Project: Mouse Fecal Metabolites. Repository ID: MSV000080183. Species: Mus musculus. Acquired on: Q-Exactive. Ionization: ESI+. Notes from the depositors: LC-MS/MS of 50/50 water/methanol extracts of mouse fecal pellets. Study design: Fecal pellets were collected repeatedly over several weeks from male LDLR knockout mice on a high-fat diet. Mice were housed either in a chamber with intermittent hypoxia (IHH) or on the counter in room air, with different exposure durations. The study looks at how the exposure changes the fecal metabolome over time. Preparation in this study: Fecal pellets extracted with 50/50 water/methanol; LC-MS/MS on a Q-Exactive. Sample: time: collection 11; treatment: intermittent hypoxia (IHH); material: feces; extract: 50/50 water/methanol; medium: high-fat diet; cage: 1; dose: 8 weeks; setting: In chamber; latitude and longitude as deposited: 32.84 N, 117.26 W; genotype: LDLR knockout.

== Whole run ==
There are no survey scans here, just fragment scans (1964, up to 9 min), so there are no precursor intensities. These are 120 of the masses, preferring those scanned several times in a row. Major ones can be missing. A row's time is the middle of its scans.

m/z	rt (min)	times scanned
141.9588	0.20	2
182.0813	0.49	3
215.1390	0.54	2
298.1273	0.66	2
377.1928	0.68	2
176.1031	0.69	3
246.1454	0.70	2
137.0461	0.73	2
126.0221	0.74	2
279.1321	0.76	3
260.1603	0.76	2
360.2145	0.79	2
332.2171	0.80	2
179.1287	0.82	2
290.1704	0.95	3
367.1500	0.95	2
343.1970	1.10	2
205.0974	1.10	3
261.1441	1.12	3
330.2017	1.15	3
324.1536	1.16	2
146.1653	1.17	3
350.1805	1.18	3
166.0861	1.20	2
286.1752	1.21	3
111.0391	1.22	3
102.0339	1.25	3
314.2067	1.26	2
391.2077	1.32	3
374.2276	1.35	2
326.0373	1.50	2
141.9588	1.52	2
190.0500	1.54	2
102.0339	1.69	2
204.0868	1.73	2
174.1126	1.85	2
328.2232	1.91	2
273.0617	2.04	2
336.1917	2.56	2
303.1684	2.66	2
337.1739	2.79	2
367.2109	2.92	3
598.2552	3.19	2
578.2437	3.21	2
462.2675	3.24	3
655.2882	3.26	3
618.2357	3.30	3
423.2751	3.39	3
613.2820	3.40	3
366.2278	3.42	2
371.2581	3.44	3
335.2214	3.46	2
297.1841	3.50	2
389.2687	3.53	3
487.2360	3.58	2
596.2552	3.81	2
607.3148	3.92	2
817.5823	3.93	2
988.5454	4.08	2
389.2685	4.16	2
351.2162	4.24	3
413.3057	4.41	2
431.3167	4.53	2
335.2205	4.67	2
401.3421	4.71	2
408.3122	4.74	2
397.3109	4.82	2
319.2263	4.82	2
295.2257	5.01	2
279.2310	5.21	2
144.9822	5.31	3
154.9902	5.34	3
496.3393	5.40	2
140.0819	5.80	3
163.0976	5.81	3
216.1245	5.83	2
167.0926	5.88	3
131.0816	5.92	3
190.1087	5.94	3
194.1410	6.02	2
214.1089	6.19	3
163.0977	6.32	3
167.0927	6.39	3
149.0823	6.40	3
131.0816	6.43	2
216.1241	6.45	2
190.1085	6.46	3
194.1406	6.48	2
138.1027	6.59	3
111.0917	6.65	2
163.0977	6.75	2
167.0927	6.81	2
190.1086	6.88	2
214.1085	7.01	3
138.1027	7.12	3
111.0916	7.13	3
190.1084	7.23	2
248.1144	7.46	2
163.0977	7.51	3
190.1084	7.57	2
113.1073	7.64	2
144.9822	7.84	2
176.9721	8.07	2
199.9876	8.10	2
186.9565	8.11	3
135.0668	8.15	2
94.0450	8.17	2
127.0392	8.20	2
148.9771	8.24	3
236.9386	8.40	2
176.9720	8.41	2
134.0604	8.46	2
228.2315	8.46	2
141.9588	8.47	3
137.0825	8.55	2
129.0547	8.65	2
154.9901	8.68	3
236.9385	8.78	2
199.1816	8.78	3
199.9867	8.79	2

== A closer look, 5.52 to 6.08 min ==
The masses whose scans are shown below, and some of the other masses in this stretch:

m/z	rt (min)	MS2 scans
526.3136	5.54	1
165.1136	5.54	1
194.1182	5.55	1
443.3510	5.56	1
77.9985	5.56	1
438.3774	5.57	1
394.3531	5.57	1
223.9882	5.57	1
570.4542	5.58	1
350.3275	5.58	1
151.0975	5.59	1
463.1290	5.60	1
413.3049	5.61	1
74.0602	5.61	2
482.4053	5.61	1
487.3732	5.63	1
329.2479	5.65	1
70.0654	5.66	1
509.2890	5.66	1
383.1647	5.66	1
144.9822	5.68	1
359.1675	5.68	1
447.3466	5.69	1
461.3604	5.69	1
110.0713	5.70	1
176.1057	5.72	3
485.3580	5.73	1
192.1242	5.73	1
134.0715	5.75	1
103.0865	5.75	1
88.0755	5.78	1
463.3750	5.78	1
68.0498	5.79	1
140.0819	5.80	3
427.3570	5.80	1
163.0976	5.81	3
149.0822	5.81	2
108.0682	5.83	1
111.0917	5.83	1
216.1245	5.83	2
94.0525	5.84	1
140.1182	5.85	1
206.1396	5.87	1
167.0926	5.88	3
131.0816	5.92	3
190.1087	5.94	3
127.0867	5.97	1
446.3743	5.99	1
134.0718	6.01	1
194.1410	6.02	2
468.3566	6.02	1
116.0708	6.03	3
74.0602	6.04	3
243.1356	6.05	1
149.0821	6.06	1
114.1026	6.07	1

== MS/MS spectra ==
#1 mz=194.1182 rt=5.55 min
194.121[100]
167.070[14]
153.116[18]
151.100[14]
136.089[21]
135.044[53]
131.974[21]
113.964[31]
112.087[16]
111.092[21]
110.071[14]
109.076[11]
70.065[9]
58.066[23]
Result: Precursor loses C3H9N to 135.044. By mass alone: 70.065 C4H8N+, 58.066 C3H8N+. Possible markers: 70.065 (proline immonium). Formula: undetermined. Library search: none.

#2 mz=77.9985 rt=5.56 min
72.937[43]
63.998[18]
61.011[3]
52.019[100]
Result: Reads as inorganic or metal-containing ion. This scan alone may not settle the call. (p = 0.75)

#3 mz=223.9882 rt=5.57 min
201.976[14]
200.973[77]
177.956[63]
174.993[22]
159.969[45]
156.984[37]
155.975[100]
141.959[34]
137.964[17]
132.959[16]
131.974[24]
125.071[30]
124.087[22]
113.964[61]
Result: Reads as inorganic or metal-containing ion. (p = 0.80)

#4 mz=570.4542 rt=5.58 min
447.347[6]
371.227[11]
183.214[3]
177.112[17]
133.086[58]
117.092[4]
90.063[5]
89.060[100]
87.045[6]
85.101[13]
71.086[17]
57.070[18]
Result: Ion C29H64NO9+, likely [M+NH4]+ of C29H60O9; structure open. (p = 0.99). Class: Organooxygen compounds.
Candidates for C29H60O9 [M+NH4]+, with the chance of each: CCCCCCCCCCCCCOCCOCCOCCOCCOCCOCCOCCOCCO: 0.22 | CCCCCCCCCCCC(C)OCCOCCOCCOCCOCCOCCOCCOCCO: 0.15 | other: 0.63
Annotated peaks: 57.070: C4H9+ | 71.086: C5H11+ | 85.101: C6H13+ | 87.045: C4H7O2+ | 89.060: C4H9O2+ | 133.086: C6H13O3+ | 177.112: C8H17O4+ | 371.227: C16H35O9+ (loss of C13H29N)

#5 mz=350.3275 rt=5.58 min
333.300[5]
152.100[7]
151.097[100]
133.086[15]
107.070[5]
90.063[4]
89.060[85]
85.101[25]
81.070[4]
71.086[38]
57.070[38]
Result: Tentatively 2-[2-(2-tridecoxyethoxy)ethoxy]ethanol, CCCCCCCCCCCCCOCCOCCOCCO or a related isomer (C19H40O4, [M+NH4]+). (p = 0.59). Class: Organooxygen compounds.
Annotated peaks: 57.070: C4H9+ | 71.086: C5H11+ | 85.101: C6H13+ | 107.070: C4H11O3+ | 151.097: C6H15O4+ (loss of C13H29N) | 333.300: C19H41O4+ (loss of NH3)

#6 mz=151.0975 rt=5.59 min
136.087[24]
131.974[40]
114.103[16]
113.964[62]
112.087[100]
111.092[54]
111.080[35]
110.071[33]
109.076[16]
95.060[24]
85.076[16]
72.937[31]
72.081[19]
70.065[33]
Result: Ion formula probably C7H11N4+. (p = 0.52).
Annotated peaks: 70.065: C4H8N+ (loss of C3H3N3) | 85.076: C4H9N2+ (loss of C3H2N2) | 95.060: C5H7N2+ (loss of C2H4N2) | 109.076: C6H9N2+ (loss of CH2N2) | 110.071: C5H8N3+ (loss of C2H3N) | 111.092: C6H11N2+ (loss of CN2) | 112.087: C5H10N3+ (loss of C2HN)

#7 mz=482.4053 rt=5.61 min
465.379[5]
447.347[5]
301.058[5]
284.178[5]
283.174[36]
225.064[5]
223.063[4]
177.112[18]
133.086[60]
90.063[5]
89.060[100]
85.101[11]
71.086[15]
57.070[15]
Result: Ion C25H56NO7+, likely [M+NH4]+ of C25H52O7; structure open. (p = 0.81).
Candidates for C25H52O7 [M+NH4]+, with the chance of each: CCCCCCCCCCCCCOCCOCCOCCOCCOCCOCCO: 0.13 | CCCCCCCCCCCC(C)OCCOCCOCCOCCOCCOCCO (in silico): 0.07 | other: 0.80
Annotated peaks: 57.070: C4H9+ | 71.086: C5H11+ | 85.101: C6H13+ | 283.174: C12H27O7+ (loss of C13H29N) | 465.379: C25H53O7+ (loss of NH3)

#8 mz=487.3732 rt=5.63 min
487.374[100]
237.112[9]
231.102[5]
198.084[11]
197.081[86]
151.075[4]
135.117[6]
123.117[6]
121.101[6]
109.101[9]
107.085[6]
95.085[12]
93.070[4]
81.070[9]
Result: Ranked ion formulas (unconfirmed): C26H51N2O6+ 0.90. If right, neutral C26H50N2O6, [M+H]+. Assuming C26H51N2O6+: assigned ions: 237.112 C13H17O4+, 231.102 C14H15O3+, 197.081 C10H13O4+, 151.075 C9H11O2+, 135.117 C10H15+, 123.117 C9H15+, 121.101 C9H13+, 109.101 C8H13+, 107.085 C8H11+, 95.085 C7H11+, 93.070 C7H9+, 81.070 C6H9+. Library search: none.

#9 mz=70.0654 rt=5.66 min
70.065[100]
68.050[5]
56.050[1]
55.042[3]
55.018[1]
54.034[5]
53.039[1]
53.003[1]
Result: Ion C4H8N+, likely [M+H]+ of C4H7N; structure open. (p = 0.99).
Candidates for C4H7N [M+H]+, with the chance of each: 1-Pyrroline, C1=NCCC1: 0.15 | 2-methylcyclopropan-1-imine, CC1CC1=N: 0.04 | other: 0.81
Annotated peaks: 53.039: C4H5+ (loss of NH3) | 54.034: C3H4N+ (loss of CH4) | 56.050: C3H6N+ (loss of CH2) | 70.065: C4H8N+ precursor

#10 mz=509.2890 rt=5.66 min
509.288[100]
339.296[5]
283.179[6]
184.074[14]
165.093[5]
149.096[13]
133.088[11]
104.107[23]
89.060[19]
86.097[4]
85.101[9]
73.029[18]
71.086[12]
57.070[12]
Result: By mass alone: 104.107 C5H14NO+, 89.060 C4H9O2+, 86.097 C5H12N+, 85.101 C6H13+, 73.029 C3H5O2+, 71.086 C5H11+, 57.070 C4H9+. Possible markers: 104.107 (choline), 89.060 (polyethylene glycol unit). Formula: undetermined. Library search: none.

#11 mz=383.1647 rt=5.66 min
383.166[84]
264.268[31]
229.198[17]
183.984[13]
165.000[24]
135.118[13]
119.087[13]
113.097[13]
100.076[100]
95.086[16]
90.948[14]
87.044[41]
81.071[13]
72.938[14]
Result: Reads as iron adduct ion (FeC14H35N2O4S+). (p = 0.77)

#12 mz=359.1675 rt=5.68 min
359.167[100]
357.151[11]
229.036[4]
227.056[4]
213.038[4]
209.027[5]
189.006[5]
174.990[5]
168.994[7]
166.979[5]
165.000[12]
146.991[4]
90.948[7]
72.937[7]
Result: Reads as iron adduct ion (FeC17H35O2S+). (p = 0.64)

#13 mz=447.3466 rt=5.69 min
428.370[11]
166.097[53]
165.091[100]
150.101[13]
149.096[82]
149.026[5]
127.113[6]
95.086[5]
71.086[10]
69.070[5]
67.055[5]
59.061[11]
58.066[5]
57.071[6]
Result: Ion formula probably C28H47O4+. (p = 0.66).
Candidates for C28H46O4 [M+H]+, with the chance of each: Cc1c(C)c2c(c(C)c1O)CCC(C)(CCC(C)CCCC(C)CCCC(C)C(=O)O)O2 (in silico): 0.06 | Cc1c(C)c2c(c(C)c1OCCCC(=O)O)CCC(C)(CCCC(C)CCCC(C)C)O2: 0.04 | CCC(Oc1c(C)c(C)c2c(c1C)CCC(C)(CCCC(C)CCCC(C)C)O2)C(=O)O: 0.03 | other: 0.87
Annotated peaks: 57.071: C4H9+ | 67.055: C5H7+ | 69.070: C5H9+ | 71.086: C5H11+ | 95.086: C7H11+ | 127.113: C8H15O+ | 149.096: C10H13O+ | 165.091: C10H13O2+

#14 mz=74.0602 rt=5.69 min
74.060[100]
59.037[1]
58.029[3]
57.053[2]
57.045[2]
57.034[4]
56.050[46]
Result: Ion C3H8NO+, likely [M+H]+ of C3H7NO; structure open. (p = 0.96).
Candidates for C3H7NO [M+H]+, with the chance of each: Aminoacetone, CC(=O)CN: 0.42 | Acetone oxime, CC(C)=NO: 0.06 | N-Methylacetamide, CNC(C)=O: 0.03 | 3-Aminopropanal, NCCC=O: 0.03 | other: 0.46
Annotated peaks: 56.050: C3H6N+ (loss of H2O) | 57.034: C3H5O+ (loss of NH3) | 58.029: C2H4NO+ (loss of CH4) | 74.060: C3H8NO+ precursor

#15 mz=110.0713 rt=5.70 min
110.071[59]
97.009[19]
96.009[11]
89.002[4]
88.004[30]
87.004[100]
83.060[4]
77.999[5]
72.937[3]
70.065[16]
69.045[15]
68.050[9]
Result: Ion formula C5H8N3+; adduct and structure open. This scan alone may not settle the call. Some main peaks are unassigned, so the spectrum may be mixed.

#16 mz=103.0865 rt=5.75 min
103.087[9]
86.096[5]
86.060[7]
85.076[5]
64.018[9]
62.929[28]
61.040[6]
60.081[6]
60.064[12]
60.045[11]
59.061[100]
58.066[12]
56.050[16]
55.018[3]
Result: Ion C4H11N2O+, likely [M+H]+ of C4H10N2O; structure open. (p = 0.81).
Annotated peaks: 56.050: C3H6N+ (loss of CH5NO) | 58.066: C3H8N+ (loss of CH3NO) | 59.061: C2H7N2+ (loss of C2H4O) | 60.045: C2H6NO+ (loss of C2H5N) | 60.081: C3H10N+ (loss of HNCO) | 85.076: C4H9N2+ (loss of H2O) | 86.060: C4H8NO+ (loss of NH3) | 103.087: C4H11N2O+ precursor

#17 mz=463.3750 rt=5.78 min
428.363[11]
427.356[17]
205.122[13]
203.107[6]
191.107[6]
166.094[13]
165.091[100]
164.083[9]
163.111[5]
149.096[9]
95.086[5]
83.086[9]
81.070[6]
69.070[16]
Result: Tentatively Cc1c(C)c2c(c(C)c1O)CCC(C)(CCCC(C)CCCC(C)(O)CCCC(C)(C)O)O2 or a related isomer (C29H50O4, [M+H]+). (p = 0.51). Class: Prenol lipids.
Candidates for C29H50O4 [M+H]+, with the chance of each: Cc1c(C)c2c(c(C)c1O)CCC(C)(CCCC(C)CCCC(C)(O)CCCC(C)(C)O)O2: 0.15 | Cc1c(C)c2c(c(C)c1O)CCC(C)(CCCC(C)CC(O)CC(C)CCCC(C)(C)O)O2: 0.05 | other: 0.80
Annotated peaks: 69.070: C5H9+ | 81.070: C6H9+ | 83.086: C6H11+ | 95.086: C7H11+ | 149.096: C10H13O+ | 163.111: C11H15O+ | 165.091: C10H13O2+ | 191.107: C12H15O2+ | 203.107: C13H15O2+ | 205.122: C13H17O2+ | 427.356: C29H47O2+ (loss of 2 H2O) | 428.363: C29H48O2+•

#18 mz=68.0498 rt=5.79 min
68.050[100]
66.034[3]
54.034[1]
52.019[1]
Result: Ion C4H6N+, likely [M+H]+ of C4H5N; structure open.

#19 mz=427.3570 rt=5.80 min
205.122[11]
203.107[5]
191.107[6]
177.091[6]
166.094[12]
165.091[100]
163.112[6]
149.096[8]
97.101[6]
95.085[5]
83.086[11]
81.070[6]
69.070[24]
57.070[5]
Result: Elutes with scan 17, and the two masses fit one molecule, C29H50O4, as [M+H]+ there and [M+H-2H2O]+ here. The ion is then C29H47O2+.
Candidates for C29H46O2 [M+H]+, with the chance of each: CC(C)=CCCC(C)=CCCC(C)CCCC1(C)CCc2c(C)c(O)c(C)c(C)c2O1: 0.49 | other: 0.51
Annotated peaks: 57.070: C4H9+ | 69.070: C5H9+ | 81.070: C6H9+ | 83.086: C6H11+ | 95.085: C7H11+ | 97.101: C7H13+ | 149.096: C10H13O+ | 163.112: C11H15O+ | 165.091: C10H13O2+ | 177.091: C11H13O2+ | 191.107: C12H15O2+ | 203.107: C13H15O2+ | 205.122: C13H17O2+

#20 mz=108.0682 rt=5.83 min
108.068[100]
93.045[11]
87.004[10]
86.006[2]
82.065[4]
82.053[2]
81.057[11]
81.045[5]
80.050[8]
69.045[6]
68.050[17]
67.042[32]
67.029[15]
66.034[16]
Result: Precursor loses HCN to 81.057. By mass alone: 93.045 C5H5N2+, 81.045 C4H5N2+, 80.050 C5H6N+, 69.045 C3H5N2+, 68.050 C4H6N+, 67.029 C3H3N2+, 66.034 C4H4N+. Formula: undetermined. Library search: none.

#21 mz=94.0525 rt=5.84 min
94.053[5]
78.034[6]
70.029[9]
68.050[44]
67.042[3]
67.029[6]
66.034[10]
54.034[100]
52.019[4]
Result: By mass alone: 78.034 C5H4N+, 67.029 C3H3N2+, 66.034 C4H4N+, 54.034 C3H4N+. Formula: undetermined. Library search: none.

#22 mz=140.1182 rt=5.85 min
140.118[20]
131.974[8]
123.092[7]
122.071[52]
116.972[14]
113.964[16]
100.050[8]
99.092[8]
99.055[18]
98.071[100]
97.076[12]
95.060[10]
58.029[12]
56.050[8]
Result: Ion C7H14N3+, likely [M+H]+ of C7H13N3; structure open.

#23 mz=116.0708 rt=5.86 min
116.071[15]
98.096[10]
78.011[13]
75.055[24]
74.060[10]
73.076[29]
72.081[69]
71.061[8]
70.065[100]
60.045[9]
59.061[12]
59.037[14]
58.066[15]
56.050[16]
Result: [M+H]+ of C5H9NO2, probably Proline, O=C(O)C1CCCN1. (p = 0.71).
Candidates for C5H9NO2 [M+H]+, with the chance of each: Proline, O=C(O)C1CCCN1: 0.71 | 2-(prop-1-enylamino)acetic acid, CC=CNCC(=O)O: 0.05 | other: 0.24
Annotated peaks: 56.050: C3H6N+ (loss of C2H4O2) | 58.066: C3H8N+ (loss of C2H2O2) | 60.045: C2H6NO+ (loss of C3H4O) | 70.065: C4H8N+ pyrrolinium (proline/pyrrolidine immonium) | 72.081: C4H10N+ (loss of CO2) | 74.060: C3H8NO+ (loss of C2H2O) | 116.071: C5H10NO2+ precursor

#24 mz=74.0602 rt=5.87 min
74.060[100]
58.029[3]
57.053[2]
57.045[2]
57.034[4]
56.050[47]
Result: Ion C3H8NO+, likely [M+H]+ of C3H7NO; structure open. (p = 0.96).
Candidates for C3H7NO [M+H]+, with the chance of each: Aminoacetone, CC(=O)CN: 0.42 | Acetone oxime, CC(C)=NO: 0.06 | N-Methylacetamide, CNC(C)=O: 0.03 | 3-Aminopropanal, NCCC=O: 0.03 | other: 0.46
Annotated peaks: 56.050: C3H6N+ (loss of H2O) | 57.034: C3H5O+ (loss of NH3) | 58.029: C2H4NO+ (loss of CH4) | 74.060: C3H8NO+ precursor

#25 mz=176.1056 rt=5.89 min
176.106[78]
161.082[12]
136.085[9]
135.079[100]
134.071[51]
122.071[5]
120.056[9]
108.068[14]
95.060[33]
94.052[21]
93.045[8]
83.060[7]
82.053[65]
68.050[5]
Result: Ion formula probably C11H14NO+. This spectrum alone may not be enough to confirm it.

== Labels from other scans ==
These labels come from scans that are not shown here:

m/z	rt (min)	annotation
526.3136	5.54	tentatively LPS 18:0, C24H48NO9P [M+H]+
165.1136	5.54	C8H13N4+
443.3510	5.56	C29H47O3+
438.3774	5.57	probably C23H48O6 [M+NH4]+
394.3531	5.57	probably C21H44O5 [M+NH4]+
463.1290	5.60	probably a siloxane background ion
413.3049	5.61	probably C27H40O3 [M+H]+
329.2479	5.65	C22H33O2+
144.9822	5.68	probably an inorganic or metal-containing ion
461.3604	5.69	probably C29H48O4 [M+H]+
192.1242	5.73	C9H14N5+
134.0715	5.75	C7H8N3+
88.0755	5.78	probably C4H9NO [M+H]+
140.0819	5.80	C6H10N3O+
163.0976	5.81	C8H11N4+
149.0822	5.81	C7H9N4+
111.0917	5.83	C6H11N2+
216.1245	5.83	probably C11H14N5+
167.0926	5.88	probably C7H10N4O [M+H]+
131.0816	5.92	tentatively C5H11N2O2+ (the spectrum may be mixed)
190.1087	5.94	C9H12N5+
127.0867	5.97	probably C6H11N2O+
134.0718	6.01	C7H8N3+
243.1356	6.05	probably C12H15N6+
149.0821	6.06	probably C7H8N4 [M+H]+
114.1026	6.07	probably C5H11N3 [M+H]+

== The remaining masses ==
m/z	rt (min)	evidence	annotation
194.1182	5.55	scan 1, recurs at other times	unknown (perhaps background, or a peak's tail)
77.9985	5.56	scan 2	probably an inorganic or metal-containing ion
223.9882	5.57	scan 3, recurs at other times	probably an inorganic or metal-containing ion (perhaps background, or a peak's tail)
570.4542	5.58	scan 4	probably C29H60O9 [M+NH4]+
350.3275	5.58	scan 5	tentatively 2-[2-(2-tridecoxyethoxy)ethoxy]ethanol or an isomer, C19H40O4 [M+NH4]+, usually a lab contaminant
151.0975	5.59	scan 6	tentatively C7H11N4+
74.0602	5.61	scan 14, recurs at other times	probably C3H7NO [M+H]+ (perhaps background, or a peak's tail)
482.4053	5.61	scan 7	probably C25H52O7 [M+NH4]+
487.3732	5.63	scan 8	unknown
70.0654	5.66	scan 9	probably C4H7N [M+H]+
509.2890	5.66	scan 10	unknown
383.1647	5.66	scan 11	probably an iron adduct ion
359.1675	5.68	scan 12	probably an iron adduct ion
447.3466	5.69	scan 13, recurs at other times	tentatively C28H47O4+ (perhaps background, or a peak's tail)
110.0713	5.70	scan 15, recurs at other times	probably C5H8N3+ (the spectrum may be mixed) (perhaps background, or a peak's tail)
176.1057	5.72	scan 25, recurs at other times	tentatively C11H14NO+ (perhaps background, or a peak's tail)
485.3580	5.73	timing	probably [M+Na]+ of the molecule that gives 463.3750 (C29H50O4)
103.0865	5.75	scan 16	probably C4H10N2O [M+H]+
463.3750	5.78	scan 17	tentatively Cc1c(C)c2c(c(C)c1O)CCC(C)(CCCC(C)CCCC(C)(O)CCCC(C)(C)O)O2 or an isomer, C29H50O4 [M+H]+
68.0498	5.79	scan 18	probably C4H5N [M+H]+
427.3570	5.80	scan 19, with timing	probably [M+H-2H2O]+ of the molecule that gives 463.3750 (C29H50O4)
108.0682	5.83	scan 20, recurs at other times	unknown (perhaps background, or a peak's tail)
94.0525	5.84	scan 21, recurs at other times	unknown (perhaps background, or a peak's tail)
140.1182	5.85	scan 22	probably C7H13N3 [M+H]+
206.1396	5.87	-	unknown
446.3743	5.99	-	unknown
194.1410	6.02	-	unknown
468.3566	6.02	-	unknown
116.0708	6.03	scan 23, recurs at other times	likely Proline, C5H9NO2 [M+H]+ (perhaps background, or a peak's tail)
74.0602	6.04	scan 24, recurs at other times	probably C3H7NO [M+H]+ (perhaps background, or a peak's tail)

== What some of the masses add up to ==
- At 5.78 min, 3 masses probably come from one molecule, tentatively Cc1c(C)c2c(c(C)c1O)CCC(C)(CCCC(C)CCCC(C)(O)CCCC(C)(C)O)O2 or an isomer (C29H50O4): 463.3750 [M+H]+, 485.3580 [M+Na]+ and 427.3570 [M+H-2H2O]+.